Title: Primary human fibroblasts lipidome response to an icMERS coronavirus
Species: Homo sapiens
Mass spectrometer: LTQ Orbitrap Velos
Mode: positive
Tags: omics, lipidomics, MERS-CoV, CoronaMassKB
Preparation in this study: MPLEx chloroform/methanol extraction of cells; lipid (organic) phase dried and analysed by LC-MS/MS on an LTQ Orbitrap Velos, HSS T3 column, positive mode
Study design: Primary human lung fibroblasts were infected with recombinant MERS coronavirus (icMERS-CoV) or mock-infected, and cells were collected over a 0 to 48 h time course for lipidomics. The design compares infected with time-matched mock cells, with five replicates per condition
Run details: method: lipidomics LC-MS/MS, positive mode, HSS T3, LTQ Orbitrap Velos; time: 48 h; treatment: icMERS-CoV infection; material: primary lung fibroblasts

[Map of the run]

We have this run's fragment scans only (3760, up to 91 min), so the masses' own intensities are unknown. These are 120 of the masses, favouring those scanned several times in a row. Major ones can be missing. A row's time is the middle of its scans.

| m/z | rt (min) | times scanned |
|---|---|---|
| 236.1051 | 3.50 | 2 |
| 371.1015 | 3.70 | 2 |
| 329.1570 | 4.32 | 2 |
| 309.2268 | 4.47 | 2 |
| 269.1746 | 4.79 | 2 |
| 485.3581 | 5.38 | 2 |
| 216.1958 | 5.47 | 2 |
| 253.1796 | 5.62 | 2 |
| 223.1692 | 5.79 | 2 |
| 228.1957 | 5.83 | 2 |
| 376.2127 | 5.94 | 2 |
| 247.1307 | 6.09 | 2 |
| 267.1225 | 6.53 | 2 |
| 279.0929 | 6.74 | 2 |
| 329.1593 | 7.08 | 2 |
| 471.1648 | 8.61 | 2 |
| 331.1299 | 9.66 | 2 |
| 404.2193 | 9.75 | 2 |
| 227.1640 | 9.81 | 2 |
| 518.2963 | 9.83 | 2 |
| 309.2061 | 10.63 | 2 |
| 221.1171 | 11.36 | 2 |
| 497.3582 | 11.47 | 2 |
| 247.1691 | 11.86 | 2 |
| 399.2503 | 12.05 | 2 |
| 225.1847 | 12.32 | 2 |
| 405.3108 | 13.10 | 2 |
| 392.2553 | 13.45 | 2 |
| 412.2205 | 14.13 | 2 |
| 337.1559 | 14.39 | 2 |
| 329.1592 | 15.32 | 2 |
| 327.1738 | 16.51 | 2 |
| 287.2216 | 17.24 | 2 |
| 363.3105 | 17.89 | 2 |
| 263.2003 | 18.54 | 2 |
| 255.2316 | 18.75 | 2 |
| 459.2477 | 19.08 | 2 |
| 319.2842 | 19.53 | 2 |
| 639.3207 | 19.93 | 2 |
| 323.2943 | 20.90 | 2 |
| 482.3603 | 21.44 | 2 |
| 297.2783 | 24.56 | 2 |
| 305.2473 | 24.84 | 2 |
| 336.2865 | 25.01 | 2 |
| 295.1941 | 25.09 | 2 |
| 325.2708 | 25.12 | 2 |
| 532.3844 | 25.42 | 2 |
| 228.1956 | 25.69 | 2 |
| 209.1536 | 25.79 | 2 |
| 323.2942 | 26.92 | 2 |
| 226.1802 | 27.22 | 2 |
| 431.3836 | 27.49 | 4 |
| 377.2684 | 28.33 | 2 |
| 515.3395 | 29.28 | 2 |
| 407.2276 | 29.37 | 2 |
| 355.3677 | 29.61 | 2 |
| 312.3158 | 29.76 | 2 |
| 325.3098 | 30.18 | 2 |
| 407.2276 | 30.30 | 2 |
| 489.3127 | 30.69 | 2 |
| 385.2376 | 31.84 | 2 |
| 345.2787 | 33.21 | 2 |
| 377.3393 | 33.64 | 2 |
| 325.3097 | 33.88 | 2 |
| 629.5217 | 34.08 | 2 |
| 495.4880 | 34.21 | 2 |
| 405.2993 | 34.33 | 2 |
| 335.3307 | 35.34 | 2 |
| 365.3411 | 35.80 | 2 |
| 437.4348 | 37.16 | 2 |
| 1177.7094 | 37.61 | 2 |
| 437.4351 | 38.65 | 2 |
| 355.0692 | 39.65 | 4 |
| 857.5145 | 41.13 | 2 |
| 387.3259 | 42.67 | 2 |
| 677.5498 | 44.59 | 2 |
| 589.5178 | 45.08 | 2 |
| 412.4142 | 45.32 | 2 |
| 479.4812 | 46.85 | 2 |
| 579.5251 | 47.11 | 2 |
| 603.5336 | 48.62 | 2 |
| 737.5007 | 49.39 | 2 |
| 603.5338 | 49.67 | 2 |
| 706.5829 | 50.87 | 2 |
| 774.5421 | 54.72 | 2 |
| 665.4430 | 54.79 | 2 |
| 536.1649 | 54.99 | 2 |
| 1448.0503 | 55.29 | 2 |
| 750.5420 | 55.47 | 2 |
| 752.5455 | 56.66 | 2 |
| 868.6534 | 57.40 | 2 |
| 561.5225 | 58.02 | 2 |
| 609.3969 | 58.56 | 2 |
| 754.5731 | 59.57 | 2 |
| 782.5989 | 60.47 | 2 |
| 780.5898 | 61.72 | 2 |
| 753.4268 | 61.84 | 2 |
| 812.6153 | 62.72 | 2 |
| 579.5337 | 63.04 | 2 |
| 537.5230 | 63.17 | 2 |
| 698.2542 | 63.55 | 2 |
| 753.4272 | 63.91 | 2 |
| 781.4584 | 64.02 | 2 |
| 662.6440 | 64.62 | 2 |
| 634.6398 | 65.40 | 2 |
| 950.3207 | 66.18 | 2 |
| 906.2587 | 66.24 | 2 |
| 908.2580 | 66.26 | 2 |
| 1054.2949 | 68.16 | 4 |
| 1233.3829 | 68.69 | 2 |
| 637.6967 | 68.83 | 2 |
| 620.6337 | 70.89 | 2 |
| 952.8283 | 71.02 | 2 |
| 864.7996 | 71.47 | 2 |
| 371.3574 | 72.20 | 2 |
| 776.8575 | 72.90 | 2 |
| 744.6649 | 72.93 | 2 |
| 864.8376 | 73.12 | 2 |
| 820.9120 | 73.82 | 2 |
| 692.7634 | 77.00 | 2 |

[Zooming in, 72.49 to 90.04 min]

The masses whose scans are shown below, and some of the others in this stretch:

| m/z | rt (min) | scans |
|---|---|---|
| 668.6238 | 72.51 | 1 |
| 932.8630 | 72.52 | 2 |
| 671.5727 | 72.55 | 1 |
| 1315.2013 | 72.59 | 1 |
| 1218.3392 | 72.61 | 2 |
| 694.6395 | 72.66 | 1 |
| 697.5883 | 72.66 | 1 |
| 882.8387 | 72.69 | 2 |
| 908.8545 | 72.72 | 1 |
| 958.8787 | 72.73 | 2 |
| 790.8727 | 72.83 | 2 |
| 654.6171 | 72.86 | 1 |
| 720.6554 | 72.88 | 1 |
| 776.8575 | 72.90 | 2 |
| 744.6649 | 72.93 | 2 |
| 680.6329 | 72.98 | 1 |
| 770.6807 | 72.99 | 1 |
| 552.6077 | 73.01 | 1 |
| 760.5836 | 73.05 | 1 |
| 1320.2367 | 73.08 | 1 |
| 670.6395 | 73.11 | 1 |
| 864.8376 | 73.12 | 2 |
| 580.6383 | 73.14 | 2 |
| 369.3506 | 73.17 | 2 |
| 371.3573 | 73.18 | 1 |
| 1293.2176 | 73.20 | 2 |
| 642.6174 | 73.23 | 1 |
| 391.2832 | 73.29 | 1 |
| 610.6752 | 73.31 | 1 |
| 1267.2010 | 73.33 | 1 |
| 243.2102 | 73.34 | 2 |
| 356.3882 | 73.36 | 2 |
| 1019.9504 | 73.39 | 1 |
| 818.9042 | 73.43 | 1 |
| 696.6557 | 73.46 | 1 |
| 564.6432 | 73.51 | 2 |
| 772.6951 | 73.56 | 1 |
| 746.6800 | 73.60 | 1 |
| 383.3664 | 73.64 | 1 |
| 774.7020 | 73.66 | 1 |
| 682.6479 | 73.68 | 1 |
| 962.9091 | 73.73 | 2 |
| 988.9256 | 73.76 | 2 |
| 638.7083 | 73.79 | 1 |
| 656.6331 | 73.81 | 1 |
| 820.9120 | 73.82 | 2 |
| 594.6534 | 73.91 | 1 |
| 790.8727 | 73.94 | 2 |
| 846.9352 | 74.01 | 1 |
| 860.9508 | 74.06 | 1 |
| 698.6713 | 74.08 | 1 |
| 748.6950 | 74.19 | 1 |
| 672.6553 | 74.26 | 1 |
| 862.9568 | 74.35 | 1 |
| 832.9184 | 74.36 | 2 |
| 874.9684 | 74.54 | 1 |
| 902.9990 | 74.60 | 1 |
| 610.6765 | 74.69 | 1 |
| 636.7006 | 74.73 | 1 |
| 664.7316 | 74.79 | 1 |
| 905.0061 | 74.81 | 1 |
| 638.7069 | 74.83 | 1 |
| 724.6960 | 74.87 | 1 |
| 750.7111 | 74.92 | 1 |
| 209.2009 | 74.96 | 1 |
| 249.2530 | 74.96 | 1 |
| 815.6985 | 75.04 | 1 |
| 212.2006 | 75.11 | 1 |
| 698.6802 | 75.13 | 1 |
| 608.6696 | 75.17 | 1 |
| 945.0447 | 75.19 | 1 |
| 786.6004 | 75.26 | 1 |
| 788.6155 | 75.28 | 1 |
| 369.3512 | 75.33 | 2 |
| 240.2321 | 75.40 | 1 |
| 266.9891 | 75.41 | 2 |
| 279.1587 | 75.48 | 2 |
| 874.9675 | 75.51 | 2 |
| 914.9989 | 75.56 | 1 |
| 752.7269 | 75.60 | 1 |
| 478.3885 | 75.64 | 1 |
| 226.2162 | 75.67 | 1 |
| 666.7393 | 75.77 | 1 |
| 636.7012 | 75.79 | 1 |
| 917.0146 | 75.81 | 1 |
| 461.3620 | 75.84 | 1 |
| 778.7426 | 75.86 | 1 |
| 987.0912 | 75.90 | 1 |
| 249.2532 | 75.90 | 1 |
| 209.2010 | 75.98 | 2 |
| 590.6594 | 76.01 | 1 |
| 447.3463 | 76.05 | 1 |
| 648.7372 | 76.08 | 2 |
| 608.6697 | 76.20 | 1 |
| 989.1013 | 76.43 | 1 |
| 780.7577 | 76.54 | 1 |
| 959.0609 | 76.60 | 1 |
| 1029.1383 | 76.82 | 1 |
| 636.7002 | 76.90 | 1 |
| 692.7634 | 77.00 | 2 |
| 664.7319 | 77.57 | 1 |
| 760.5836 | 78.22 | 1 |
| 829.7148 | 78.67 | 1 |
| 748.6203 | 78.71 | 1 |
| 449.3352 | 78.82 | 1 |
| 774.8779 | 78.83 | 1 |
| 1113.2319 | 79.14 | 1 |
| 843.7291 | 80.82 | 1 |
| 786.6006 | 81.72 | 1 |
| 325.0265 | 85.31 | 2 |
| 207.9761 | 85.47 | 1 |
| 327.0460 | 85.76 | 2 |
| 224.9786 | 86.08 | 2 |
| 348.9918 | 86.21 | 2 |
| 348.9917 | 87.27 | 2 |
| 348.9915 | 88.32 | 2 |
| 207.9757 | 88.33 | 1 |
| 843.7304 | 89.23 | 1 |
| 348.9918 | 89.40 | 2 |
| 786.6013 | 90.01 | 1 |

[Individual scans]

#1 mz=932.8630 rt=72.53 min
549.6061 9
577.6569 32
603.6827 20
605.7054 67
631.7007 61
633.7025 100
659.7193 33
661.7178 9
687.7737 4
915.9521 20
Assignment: Composition C59H114NO6+; not identified further. A better scan would help confirm this.

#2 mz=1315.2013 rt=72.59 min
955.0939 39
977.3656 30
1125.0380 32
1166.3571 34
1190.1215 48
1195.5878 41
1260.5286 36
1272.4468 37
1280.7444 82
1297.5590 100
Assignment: Composition C90H156NO4+; not identified further. Another ion of the same compound would help confirm this. Much of the strong signal is not assigned to this ion.

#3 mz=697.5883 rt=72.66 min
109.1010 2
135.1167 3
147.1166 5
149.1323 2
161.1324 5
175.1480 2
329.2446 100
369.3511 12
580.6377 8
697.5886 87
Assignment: Ion C47H78NaO2+, likely [M+Na]+ of C47H78O2; structure open. Likely class: Steroids and steroid derivatives.
Assigned peaks: 147.1166: C11H15+; 161.1324: C12H17+; 329.2446: C20H34NaO2+; 369.3511: C27H45+; 697.5886: precursor

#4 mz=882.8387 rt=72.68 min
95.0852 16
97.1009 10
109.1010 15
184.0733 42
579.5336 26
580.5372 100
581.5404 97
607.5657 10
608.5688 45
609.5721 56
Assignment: Low-mass fragments fit 109.1010 C8H13+, 97.1009 C7H13+, 95.0852 C7H11+.

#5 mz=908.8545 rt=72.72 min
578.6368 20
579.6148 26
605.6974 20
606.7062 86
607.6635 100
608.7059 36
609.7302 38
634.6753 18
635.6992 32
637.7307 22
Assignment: Best ion formula, uncertain: C57H112NO6+. The selected precursor is its M+2 isotope peak.

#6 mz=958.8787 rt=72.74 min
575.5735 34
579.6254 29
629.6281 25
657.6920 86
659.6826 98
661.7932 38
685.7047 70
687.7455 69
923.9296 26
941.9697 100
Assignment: Best ion formula, uncertain: C61H116NO6+.

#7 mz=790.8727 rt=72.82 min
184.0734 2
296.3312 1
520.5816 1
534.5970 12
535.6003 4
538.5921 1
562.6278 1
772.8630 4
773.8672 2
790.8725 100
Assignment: [M+H]+ of C54H111NO; a weak lead is N,N-dioctadecyloctadecan-1-amine oxide, CCCCCCCCCCCCCCCCCC[N+]([O-])(CCCCCCCCCCCCCCCCCC)CCCCCCCCCCCCCCCCCC or something close to it.
Assigned peaks: 296.3312: C20H42N+; 520.5816: C36H74N+; 534.5970: C37H76N+; 538.5921: C36H76NO+; 562.6278: C39H80N+; 772.8630: C54H110N+ loss of H2O; 790.8725: precursor

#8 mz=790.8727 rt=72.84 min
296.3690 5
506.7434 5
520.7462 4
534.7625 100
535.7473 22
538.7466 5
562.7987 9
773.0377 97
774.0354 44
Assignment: Best ion formula, uncertain: C54H112NO+. A better scan would help confirm this.

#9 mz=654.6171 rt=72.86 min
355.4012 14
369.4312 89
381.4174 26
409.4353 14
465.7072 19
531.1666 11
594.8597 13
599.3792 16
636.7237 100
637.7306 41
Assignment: Best ion formula, uncertain: C44H80NO2+. A better scan would help confirm this.

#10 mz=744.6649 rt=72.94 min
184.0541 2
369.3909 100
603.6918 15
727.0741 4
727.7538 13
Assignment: Best ion formula, uncertain: C51H86NO2+. Much of the strong signal is not assigned to this ion.

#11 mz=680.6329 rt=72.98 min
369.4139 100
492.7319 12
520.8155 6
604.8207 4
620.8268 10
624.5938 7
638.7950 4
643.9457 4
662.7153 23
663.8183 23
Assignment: Likely inorganic or metal-containing ion.

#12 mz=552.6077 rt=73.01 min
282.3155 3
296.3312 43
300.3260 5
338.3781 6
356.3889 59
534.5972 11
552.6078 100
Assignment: Composition C37H78NO+; not identified further.
Assigned peaks: 282.3155: C19H40N+; 296.3312: C20H42N+; 300.3260: C19H42NO+; 338.3781: C23H48N+; 356.3889: C23H50NO+; 534.5972: C37H76N+ loss of H2O; 552.6078: precursor

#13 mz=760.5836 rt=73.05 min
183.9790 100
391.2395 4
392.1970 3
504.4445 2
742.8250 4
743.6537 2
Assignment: Likely the lipid PC 34:1 (C42H82NO8P, [M+H]+). A better scan would help confirm this.
Assigned peaks: 391.2395: C23H36O3P+

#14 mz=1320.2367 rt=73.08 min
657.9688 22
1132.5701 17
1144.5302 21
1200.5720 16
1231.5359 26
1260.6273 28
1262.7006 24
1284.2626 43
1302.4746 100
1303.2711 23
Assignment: Losses from the precursor: HCl to 1284.2626.

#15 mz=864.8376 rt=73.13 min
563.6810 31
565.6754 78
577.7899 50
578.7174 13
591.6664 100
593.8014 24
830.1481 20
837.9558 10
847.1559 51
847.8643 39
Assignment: Best ion formula, uncertain: C55H110NO5+. A better scan would help confirm this.

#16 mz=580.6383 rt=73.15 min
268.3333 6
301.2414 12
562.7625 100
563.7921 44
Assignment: Best ion formula, uncertain: C39H82NO+.

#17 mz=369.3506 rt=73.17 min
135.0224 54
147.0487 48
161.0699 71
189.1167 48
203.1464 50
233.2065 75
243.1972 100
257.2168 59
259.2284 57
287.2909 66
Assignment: Composition C27H45+; not identified further. A better scan would help confirm this. Much of the strong signal is not assigned to this ion.

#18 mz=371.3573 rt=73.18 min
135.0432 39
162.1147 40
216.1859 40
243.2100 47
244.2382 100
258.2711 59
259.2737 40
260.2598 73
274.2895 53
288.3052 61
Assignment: Best ion formula, uncertain: C27H45+. The selected precursor is its M+2 isotope peak.

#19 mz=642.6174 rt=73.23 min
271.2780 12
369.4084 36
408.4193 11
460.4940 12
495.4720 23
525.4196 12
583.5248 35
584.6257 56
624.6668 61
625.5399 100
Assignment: Best ion formula, uncertain: C43H80NO2+.

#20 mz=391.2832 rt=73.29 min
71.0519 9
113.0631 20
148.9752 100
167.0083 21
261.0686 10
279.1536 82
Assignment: Best ion formula, uncertain: C24H39O4+. A better scan would help confirm this. Much of the strong signal is not assigned to this ion.

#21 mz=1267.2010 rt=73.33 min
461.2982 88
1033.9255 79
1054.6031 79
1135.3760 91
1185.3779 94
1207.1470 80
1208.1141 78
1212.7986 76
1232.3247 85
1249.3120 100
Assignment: Best ion formula, uncertain: C86H156NO4+. Another ion of the same compound would help confirm this. Much of the strong signal is not assigned to this ion.

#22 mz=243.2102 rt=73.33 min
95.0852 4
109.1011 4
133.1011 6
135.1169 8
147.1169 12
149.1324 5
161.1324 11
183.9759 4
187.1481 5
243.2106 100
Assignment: Composition C18H27+; not identified further.
Assigned peaks: 95.0852: C7H11+; 109.1011: C8H13+; 133.1011: C10H13+; 135.1169: C10H15+; 147.1169: C11H15+ loss of C7H12; 149.1324: C11H17+ loss of C7H10; 161.1324: C12H17+ loss of C6H10; 187.1481: C14H19+ loss of C4H8; 243.2106: precursor

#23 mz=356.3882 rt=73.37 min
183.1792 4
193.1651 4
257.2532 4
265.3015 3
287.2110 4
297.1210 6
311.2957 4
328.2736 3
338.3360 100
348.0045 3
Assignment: Composition C23H50NO+; not identified further. A better scan would help confirm this. Much of the strong signal is not assigned to this ion.

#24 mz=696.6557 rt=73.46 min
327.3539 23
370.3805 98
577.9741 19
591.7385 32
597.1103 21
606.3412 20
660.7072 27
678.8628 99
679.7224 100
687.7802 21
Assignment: Likely inorganic or metal-containing ion.

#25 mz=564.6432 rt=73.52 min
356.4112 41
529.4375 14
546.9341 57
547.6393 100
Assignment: Best ion formula, uncertain: C39H82N+.

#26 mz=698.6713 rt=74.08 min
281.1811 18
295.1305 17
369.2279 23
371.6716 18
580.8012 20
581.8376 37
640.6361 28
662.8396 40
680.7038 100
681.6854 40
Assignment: Likely inorganic or metal-containing ion.

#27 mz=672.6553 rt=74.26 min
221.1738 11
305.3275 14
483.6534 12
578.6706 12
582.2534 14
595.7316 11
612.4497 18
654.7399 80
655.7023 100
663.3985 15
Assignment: Best ion formula, uncertain: C45H84NO2+. The selected precursor is its M+2 isotope peak.

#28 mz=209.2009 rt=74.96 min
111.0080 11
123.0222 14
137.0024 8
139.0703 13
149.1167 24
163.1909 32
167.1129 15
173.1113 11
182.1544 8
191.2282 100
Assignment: Composition C13H25N2+; not identified further. A better scan would help confirm this. Much of the strong signal is not assigned to this ion.

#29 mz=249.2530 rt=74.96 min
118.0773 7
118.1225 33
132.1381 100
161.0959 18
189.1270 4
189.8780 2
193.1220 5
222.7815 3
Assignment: Low-mass fragments fit 132.1381 C7H18NO+, 118.1225 C6H16NO+.

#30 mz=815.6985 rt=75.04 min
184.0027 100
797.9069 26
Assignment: Composition C47H96N2O6P+; not identified further. A better scan would help confirm this.

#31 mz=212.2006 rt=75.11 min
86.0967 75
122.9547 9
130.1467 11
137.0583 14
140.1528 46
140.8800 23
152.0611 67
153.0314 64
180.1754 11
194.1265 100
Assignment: Best ion formula, uncertain: C13H26NO+. A better scan would help confirm this. Much of the strong signal is not assigned to this ion.

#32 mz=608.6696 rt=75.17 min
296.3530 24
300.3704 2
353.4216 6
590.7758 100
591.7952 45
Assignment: Best ion formula, uncertain: C41H86NO+. A better scan would help confirm this.

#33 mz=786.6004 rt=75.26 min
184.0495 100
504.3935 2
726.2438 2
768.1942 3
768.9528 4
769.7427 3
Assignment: Best ion formula, uncertain: C44H85NO8P+. A better scan would help confirm this.

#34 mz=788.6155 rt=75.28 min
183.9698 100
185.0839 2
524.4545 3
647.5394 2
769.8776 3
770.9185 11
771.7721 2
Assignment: Best ion formula, uncertain: C44H87NO8P+. A better scan would help confirm this. Much of the strong signal is not assigned to this ion.

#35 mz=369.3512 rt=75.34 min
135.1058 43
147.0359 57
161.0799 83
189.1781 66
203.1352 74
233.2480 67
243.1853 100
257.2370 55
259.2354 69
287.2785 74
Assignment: Composition C27H45+; not identified further. A better scan would help confirm this. Much of the strong signal is not assigned to this ion.

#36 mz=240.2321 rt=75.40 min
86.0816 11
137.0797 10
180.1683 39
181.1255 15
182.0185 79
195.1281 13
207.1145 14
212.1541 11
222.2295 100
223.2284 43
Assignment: Best ion formula, uncertain: C15H30NO+. A better scan would help confirm this. Much of the strong signal is not assigned to this ion.

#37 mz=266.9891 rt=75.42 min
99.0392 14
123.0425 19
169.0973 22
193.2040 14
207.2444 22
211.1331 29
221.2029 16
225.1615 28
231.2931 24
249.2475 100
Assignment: Likely inorganic or metal-containing ion. A better scan would help confirm this.

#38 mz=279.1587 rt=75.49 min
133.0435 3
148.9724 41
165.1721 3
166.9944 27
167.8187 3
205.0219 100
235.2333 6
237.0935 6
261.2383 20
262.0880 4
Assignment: Composition C16H23O4+; not identified further. A better scan would help confirm this. Much of the strong signal is not assigned to this ion.

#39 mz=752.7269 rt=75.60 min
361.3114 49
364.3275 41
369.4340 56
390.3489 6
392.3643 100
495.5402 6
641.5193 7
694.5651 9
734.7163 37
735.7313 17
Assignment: Composition C51H94NO2+; not identified further.
Assigned peaks: 361.3114: C24H41O2+; 734.7163: C51H92NO+ loss of H2O

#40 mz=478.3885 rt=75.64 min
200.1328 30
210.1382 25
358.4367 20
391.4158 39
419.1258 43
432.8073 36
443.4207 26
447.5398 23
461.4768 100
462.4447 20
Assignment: Best ion formula, uncertain: C29H52NO4+. A better scan would help confirm this. Much of the strong signal is not assigned to this ion.

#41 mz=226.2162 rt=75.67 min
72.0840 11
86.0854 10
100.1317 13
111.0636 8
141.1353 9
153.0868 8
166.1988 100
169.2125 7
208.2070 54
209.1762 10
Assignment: Best ion formula, uncertain: C14H28NO+. Much of the strong signal is not assigned to this ion.

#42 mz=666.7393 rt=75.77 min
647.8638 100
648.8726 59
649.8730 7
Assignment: Likely inorganic or metal-containing ion.

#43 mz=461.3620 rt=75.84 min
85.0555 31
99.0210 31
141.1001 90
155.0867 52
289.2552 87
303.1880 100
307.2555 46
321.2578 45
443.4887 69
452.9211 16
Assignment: Best ion formula, uncertain: C29H49O4+. A better scan would help confirm this. Much of the strong signal is not assigned to this ion.

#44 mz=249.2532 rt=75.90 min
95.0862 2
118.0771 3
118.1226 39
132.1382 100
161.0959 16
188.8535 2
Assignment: Low-mass fragments fit 132.1382 C7H18NO+, 118.1226 C6H16NO+.

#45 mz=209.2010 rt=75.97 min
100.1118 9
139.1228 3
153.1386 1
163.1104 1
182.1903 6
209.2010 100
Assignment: Ion C13H25N2+, likely [M+H]+ of C13H24N2; structure open.
Assigned peaks: 100.1118: C6H14N+; 139.1228: C8H15N2+ loss of C5H10; 153.1386: C9H17N2+ loss of C4H8; 182.1903: C12H24N+ loss of HCN; 209.2010: precursor

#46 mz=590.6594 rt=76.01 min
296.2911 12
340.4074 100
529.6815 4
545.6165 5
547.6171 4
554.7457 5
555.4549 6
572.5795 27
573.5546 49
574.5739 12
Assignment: Best ion formula, uncertain: C41H84N+. A better scan would help confirm this.

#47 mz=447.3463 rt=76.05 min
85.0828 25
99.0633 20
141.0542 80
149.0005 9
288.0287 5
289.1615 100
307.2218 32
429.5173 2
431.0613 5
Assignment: Best ion formula, uncertain: C28H47O4+. A better scan would help confirm this. Much of the strong signal is not assigned to this ion.

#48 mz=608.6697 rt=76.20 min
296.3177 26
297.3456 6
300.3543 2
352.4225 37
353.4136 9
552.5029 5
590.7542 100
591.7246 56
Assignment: Likely inorganic or metal-containing ion.

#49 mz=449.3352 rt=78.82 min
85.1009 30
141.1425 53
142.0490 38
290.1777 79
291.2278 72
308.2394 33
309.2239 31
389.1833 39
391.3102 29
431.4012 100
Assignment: Low-mass fragments fit 142.0490 C6H8NO3+, 85.1009 C6H13+.

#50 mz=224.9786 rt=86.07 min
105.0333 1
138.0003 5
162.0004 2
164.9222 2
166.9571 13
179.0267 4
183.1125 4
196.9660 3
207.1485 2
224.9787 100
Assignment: No confident match or formula.

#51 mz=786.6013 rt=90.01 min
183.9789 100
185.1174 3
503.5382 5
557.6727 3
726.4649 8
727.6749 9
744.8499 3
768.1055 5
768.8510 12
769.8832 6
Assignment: Best ion formula, uncertain: C44H85NO8P+. A better scan would help confirm this.

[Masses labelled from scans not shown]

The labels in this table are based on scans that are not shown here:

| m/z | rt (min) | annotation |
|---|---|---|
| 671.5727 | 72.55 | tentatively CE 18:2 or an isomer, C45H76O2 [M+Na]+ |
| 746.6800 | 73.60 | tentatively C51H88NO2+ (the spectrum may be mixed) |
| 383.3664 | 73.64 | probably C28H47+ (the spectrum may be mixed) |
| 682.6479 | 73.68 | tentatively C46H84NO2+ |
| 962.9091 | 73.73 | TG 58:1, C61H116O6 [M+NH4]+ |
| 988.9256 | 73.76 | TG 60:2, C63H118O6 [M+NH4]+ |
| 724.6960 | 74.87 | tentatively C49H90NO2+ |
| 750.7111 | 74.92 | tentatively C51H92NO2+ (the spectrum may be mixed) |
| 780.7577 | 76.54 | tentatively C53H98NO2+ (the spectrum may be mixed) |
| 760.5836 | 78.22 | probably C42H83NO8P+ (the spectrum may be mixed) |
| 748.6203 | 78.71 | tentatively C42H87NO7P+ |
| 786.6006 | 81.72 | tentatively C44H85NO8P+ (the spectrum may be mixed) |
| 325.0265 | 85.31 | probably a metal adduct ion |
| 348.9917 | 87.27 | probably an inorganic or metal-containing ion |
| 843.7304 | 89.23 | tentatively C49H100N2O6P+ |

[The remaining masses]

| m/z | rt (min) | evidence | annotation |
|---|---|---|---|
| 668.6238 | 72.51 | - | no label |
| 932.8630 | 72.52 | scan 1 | probably C59H114NO6+ |
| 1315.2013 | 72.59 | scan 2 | probably C90H156NO4+ (the spectrum may be mixed) |
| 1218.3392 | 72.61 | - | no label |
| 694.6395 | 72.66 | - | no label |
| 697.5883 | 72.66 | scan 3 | probably C47H78O2 [M+Na]+ |
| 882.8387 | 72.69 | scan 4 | no label |
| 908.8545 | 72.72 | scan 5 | perhaps an isotope peak of C57H112NO6+ |
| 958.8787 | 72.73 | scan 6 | tentatively C61H116NO6+ |
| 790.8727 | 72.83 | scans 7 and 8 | tentatively N,N-dioctadecyloctadecan-1-amine oxide or an isomer, C54H111NO [M+H]+, usually a lab contaminant |
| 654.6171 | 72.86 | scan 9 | tentatively C44H80NO2+ |
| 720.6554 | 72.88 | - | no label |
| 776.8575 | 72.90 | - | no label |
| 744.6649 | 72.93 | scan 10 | tentatively C51H86NO2+ (the spectrum may be mixed) |
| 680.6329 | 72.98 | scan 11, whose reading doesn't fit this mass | no label |
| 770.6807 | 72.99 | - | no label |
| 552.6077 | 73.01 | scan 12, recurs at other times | C37H78NO+ (perhaps background, or a peak's tail) |
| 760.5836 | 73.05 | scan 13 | likely PC 34:1, C42H82NO8P [M+H]+ |
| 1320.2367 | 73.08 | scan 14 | no label |
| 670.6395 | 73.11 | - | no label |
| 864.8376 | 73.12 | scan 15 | tentatively C55H110NO5+ |
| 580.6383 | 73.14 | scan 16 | tentatively C39H82NO+ |
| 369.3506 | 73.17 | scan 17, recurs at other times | probably C27H45+ (the spectrum may be mixed) (perhaps background, or a peak's tail) |
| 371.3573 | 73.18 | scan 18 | perhaps an isotope peak of C27H45+ |
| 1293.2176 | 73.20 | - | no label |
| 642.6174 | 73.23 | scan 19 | tentatively C43H80NO2+ |
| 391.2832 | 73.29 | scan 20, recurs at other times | tentatively C24H39O4+ (the spectrum may be mixed) (perhaps background, or a peak's tail) |
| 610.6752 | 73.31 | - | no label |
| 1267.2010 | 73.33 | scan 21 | tentatively C86H156NO4+ (the spectrum may be mixed) |
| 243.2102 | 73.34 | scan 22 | C18H27+ |
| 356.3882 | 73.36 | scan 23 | probably C23H50NO+ (the spectrum may be mixed) |
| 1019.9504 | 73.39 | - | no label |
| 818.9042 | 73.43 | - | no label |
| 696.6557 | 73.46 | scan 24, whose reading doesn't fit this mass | no label |
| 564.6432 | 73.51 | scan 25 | tentatively C39H82N+ |
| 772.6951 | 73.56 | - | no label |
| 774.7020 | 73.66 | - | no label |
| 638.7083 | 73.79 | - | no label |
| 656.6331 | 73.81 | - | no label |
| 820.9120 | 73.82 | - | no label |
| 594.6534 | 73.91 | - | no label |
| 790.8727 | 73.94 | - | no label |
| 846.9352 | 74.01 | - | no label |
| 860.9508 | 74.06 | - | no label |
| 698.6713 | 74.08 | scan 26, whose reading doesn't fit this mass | no label |
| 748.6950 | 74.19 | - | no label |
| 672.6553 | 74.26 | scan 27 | perhaps an isotope peak of C45H84NO2+ |
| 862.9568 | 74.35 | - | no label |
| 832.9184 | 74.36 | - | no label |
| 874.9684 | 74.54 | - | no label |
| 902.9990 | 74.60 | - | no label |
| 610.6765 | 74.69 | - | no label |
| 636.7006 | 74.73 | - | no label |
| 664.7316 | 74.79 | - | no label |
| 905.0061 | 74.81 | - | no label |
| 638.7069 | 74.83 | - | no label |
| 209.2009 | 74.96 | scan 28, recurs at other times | probably C13H25N2+ (the spectrum may be mixed) (perhaps background, or a peak's tail) |
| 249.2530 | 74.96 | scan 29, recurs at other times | no label (perhaps background, or a peak's tail) |
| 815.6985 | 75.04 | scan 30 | probably C47H96N2O6P+ |
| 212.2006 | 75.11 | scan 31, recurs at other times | tentatively C13H26NO+ (the spectrum may be mixed) (perhaps background, or a peak's tail) |
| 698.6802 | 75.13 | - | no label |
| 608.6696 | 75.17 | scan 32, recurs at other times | tentatively C41H86NO+ (perhaps background, or a peak's tail) |
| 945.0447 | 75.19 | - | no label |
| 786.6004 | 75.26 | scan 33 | tentatively C44H85NO8P+ |
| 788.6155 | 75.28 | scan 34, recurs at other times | tentatively C44H87NO8P+ (the spectrum may be mixed) (perhaps background, or a peak's tail) |
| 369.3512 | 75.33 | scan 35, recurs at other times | probably C27H45+ (the spectrum may be mixed) (perhaps background, or a peak's tail) |
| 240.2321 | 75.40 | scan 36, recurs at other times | tentatively C15H30NO+ (the spectrum may be mixed) (perhaps background, or a peak's tail) |
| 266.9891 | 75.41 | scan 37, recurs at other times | probably an inorganic or metal-containing ion (perhaps background, or a peak's tail) |
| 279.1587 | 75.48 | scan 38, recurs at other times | probably C16H23O4+ (the spectrum may be mixed) (perhaps background, or a peak's tail) |
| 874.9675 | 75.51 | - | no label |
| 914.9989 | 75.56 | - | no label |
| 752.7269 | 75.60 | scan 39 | C51H94NO2+ |
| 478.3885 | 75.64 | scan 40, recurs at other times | tentatively C29H52NO4+ (the spectrum may be mixed) (perhaps background, or a peak's tail) |
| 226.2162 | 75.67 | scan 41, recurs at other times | tentatively C14H28NO+ (the spectrum may be mixed) (perhaps background, or a peak's tail) |
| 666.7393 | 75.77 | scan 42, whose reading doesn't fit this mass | no label |
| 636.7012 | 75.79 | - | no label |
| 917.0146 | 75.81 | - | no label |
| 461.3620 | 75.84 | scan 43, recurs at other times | tentatively C29H49O4+ (the spectrum may be mixed) (perhaps background, or a peak's tail) |
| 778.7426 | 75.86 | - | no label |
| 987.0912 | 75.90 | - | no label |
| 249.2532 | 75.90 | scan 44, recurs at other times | no label (perhaps background, or a peak's tail) |
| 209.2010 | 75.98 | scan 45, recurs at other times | probably C13H24N2 [M+H]+ (perhaps background, or a peak's tail) |
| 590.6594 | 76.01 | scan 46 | tentatively C41H84N+ |
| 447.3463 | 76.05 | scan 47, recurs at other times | tentatively C28H47O4+ (the spectrum may be mixed) (perhaps background, or a peak's tail) |
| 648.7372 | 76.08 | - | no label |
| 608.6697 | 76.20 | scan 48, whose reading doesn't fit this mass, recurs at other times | no label (perhaps background, or a peak's tail) |
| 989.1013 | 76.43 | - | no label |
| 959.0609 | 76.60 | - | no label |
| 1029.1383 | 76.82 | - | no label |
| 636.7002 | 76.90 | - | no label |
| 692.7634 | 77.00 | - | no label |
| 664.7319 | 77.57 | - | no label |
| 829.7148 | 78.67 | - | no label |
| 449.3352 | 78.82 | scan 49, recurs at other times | no label (perhaps background, or a peak's tail) |
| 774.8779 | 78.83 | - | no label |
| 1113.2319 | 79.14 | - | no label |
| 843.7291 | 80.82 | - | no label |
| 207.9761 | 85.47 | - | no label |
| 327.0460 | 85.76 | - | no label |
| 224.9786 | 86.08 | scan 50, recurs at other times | no label (perhaps background, or a peak's tail) |
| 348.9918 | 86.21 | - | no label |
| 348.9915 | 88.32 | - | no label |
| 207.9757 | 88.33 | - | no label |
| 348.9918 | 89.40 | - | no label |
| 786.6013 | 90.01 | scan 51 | tentatively C44H85NO8P+ |